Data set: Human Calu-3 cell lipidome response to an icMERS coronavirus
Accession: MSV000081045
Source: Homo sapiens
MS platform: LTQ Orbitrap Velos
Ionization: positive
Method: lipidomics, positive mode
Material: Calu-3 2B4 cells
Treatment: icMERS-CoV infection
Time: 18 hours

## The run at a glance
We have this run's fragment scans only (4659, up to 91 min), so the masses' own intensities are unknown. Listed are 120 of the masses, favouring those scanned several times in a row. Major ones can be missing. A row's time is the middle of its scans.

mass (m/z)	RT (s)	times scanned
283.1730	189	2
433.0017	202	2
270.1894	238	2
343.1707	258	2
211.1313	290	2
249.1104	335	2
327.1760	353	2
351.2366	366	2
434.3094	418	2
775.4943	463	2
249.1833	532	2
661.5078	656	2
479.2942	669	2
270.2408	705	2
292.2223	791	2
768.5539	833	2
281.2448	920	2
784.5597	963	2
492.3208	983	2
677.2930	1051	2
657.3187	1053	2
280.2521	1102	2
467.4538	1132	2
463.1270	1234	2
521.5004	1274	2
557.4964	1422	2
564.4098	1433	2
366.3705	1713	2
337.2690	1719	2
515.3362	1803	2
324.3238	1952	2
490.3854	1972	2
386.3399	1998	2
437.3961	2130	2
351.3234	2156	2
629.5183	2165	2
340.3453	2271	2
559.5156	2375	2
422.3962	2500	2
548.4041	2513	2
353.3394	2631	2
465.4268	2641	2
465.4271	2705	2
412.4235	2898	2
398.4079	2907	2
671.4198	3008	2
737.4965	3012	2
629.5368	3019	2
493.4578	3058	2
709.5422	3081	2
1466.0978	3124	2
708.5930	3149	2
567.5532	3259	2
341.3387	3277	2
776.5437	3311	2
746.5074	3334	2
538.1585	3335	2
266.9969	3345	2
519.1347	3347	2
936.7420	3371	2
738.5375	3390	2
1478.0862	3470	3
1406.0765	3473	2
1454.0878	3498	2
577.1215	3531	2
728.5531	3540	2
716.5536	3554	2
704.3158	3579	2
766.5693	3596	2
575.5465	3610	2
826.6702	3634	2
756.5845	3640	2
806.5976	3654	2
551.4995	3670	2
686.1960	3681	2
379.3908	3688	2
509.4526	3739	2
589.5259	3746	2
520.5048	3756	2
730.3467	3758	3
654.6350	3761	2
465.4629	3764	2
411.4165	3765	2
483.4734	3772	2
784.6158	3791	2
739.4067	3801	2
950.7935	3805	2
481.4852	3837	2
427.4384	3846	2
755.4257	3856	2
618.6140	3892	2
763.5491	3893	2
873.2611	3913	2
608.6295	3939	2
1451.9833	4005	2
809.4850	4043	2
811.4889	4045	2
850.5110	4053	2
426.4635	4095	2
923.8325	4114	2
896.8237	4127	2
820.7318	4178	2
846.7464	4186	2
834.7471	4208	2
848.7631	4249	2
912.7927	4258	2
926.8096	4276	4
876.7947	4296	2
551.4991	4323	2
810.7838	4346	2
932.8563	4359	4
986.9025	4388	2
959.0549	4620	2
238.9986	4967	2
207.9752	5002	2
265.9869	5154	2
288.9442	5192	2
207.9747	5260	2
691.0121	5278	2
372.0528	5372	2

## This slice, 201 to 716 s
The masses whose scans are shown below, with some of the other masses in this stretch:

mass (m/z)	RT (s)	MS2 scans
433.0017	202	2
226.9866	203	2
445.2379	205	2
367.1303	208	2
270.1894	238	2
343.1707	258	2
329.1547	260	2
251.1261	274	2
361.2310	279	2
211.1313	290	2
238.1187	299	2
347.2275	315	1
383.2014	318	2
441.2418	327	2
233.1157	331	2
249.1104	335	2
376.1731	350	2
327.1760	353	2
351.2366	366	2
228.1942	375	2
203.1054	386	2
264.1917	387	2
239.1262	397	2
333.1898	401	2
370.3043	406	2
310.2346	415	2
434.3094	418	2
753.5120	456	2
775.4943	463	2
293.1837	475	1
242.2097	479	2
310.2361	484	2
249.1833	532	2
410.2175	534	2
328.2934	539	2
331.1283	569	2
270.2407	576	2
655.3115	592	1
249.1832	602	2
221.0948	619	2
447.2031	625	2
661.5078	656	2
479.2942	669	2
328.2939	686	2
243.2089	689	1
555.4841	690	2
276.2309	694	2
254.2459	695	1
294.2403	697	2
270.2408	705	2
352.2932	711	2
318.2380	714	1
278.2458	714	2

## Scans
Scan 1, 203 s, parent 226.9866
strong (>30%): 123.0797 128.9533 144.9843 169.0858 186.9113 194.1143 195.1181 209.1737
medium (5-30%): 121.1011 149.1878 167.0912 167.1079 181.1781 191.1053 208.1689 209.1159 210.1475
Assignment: Likely salt cluster ion: C4H7O5Na4+. This scan alone may not settle the call. Confidence 0.95.

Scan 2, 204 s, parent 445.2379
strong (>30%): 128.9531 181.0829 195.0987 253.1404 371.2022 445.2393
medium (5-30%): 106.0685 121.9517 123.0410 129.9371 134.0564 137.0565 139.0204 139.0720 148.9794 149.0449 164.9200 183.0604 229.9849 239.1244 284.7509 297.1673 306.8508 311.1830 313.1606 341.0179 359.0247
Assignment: Candidate ion formulas, none certain: C20H38NaO9+ 0.20.

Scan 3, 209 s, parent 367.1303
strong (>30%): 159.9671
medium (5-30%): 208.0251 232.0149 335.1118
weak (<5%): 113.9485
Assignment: Composition C17H23N2O5S+; not identified further. This scan alone may not settle the call. Some main peaks are unassigned, so the spectrum may be mixed.

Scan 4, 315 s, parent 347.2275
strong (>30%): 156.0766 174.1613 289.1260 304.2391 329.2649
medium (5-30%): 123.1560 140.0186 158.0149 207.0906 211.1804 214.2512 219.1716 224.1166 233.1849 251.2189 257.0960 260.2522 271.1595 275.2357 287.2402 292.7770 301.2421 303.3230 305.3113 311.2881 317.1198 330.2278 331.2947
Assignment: Ion formula probably C18H32N2NaO3+. Another ion of the same compound would help confirm this.

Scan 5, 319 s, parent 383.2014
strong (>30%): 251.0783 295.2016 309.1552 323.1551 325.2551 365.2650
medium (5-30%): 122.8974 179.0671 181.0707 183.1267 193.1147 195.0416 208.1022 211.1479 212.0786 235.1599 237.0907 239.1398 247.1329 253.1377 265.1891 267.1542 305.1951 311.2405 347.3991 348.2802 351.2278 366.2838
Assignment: Ion formula probably C18H32NaO7+. This scan alone may not settle the call. Some main peaks are unassigned, so the spectrum may be mixed.

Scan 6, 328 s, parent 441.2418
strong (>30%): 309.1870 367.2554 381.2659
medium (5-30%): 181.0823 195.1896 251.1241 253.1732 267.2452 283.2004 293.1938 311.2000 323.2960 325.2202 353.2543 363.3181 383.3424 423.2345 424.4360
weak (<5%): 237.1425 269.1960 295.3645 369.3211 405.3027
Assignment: Composition C21H38NaO8+; not identified further. This scan alone may not settle the call.

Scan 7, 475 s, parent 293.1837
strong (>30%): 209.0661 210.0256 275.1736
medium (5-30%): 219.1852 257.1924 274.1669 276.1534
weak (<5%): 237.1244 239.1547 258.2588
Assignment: Composition C16H25N2O3+; not identified further.

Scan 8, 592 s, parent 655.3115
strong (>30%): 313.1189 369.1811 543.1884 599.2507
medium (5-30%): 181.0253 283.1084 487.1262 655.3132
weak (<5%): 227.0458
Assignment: Precursor loses C4H8 to 599.2507. Candidate ion formulas, none certain: C40H44N2NaO5+ 0.20.

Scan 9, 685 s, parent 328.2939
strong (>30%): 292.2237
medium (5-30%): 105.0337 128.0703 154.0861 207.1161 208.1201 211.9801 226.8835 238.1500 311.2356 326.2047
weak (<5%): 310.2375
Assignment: Fragments with one fitting formula: 128.0703 C6H10NO2+.

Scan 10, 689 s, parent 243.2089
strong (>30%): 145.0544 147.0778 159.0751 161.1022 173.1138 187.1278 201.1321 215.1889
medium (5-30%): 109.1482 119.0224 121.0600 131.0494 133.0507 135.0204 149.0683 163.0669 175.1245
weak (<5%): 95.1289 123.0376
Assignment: Composition C18H27+; not identified further. This scan alone may not settle the call. Some main peaks are unassigned, so the spectrum may be mixed.

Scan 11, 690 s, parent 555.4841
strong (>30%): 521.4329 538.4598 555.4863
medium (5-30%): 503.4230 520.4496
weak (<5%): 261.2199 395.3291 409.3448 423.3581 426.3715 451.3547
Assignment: Ion formula probably C36H63N2O2+. This scan alone may not settle the call.

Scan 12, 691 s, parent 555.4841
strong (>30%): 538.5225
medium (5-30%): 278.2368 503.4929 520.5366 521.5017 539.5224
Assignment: Ion formula probably C36H63N2O2+. This scan alone may not settle the call. Some main peaks are unassigned, so the spectrum may be mixed.

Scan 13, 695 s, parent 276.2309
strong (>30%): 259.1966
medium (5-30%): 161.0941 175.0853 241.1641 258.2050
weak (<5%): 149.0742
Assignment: Composition C18H30NO+; not identified further. This scan alone may not settle the call. Some main peaks are unassigned, so the spectrum may be mixed.

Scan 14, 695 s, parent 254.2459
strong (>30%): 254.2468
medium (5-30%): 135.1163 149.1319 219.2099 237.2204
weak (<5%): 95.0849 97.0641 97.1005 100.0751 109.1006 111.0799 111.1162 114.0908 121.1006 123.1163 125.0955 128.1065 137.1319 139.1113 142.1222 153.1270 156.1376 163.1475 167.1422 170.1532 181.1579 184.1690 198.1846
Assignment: A weak lead: FA 16:1 amide, C16H31NO, [M+H]+. Confidence 0.55.
Peak formulas, by exact mass: 95.0849 = C7H11+ | 97.0641 = C6H9O+ | 97.1005 = C7H13+ | 100.0751 = C5H10NO+ | 109.1006 = C8H13+ | 111.0799 = C7H11O+ | 111.1162 = C8H15+ | 114.0908 = C6H12NO+ | 121.1006 = C9H13+ | 123.1163 = C9H15+ | 125.0955 = C8H13O+ | 128.1065 = C7H14NO+ | 135.1163 = C10H15+ | 137.1319 = C10H17+ | 139.1113 = C9H15O+ | 142.1222 = C8H16NO+ | 153.1270 = C10H17O+ | 156.1376 = C9H18NO+ | 167.1422 = C11H19O+ | 170.1532 = C10H20NO+ | 181.1579 = C12H21O+ | 184.1690 = C11H22NO+ | 198.1846 = C12H24NO+ | 219.2099 = C16H27+ | 237.2204 = C16H29O+ | 254.2468 = precursor

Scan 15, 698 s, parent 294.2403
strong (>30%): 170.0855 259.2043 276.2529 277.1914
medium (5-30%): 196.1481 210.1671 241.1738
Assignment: Ion formula probably C18H32NO2+. This scan alone may not settle the call. Some main peaks are unassigned, so the spectrum may be mixed.

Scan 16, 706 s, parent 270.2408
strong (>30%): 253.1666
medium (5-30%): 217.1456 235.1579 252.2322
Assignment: Ion formula probably C16H32NO2+. Some main peaks are unassigned, so the spectrum may be mixed.

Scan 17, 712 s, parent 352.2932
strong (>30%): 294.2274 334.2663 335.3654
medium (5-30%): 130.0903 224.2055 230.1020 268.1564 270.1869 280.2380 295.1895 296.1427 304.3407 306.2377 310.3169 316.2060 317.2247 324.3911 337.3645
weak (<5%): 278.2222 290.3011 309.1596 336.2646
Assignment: Ion formula probably C20H38N3O2+. This scan alone may not settle the call. Some main peaks are unassigned, so the spectrum may be mixed.

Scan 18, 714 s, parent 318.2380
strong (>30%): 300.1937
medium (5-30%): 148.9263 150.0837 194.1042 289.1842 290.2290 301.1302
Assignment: Composition C18H33NNaO2+; not identified further. Another ion of the same compound would help confirm this.

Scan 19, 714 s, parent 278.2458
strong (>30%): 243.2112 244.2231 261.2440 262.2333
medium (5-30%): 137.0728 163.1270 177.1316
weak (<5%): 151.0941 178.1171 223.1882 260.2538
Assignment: Ion formula probably C18H32NO+. Some main peaks are unassigned, so the spectrum may be mixed.

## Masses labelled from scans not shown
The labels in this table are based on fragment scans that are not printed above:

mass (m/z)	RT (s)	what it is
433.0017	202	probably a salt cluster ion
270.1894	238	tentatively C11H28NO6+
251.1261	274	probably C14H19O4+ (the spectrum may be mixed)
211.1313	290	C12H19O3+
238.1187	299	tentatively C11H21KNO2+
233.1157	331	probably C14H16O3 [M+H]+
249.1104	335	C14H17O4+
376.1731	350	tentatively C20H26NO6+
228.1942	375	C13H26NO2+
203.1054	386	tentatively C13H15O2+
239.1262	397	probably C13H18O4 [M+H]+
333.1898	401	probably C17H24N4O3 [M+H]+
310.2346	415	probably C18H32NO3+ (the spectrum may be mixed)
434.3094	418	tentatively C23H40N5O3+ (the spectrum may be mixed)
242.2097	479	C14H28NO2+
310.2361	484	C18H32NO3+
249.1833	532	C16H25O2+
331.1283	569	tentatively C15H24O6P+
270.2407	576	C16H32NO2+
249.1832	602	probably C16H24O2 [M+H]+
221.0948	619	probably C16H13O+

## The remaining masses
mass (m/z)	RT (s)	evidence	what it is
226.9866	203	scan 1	probably a salt cluster ion
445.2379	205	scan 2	unlabelled
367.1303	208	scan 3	probably C17H23N2O5S+ (the spectrum may be mixed)
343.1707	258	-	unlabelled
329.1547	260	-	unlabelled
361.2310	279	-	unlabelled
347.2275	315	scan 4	tentatively C18H32N2NaO3+
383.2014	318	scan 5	tentatively C18H32NaO7+ (the spectrum may be mixed)
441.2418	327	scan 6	probably C21H38NaO8+
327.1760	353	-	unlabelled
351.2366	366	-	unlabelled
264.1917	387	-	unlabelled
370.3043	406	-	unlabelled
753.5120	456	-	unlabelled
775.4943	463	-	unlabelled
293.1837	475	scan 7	probably C16H25N2O3+
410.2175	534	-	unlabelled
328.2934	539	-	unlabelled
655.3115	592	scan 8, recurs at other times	unlabelled (perhaps background, or a peak's tail)
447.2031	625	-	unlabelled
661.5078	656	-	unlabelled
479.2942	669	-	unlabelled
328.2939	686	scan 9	unlabelled
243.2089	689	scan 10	probably C18H27+ (the spectrum may be mixed)
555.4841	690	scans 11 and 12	tentatively C36H63N2O2+
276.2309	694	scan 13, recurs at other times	probably C18H30NO+ (the spectrum may be mixed) (perhaps background, or a peak's tail)
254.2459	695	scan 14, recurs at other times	tentatively FA 16:1 amide, C16H31NO [M+H]+, usually a lab contaminant (perhaps background, or a peak's tail)
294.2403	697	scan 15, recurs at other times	tentatively C18H32NO2+ (the spectrum may be mixed) (perhaps background, or a peak's tail)
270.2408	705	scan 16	tentatively C16H32NO2+ (the spectrum may be mixed)
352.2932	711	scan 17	tentatively C20H38N3O2+ (the spectrum may be mixed)
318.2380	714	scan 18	probably C18H33NNaO2+
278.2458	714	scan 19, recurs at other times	tentatively C18H32NO+ (the spectrum may be mixed) (perhaps background, or a peak's tail)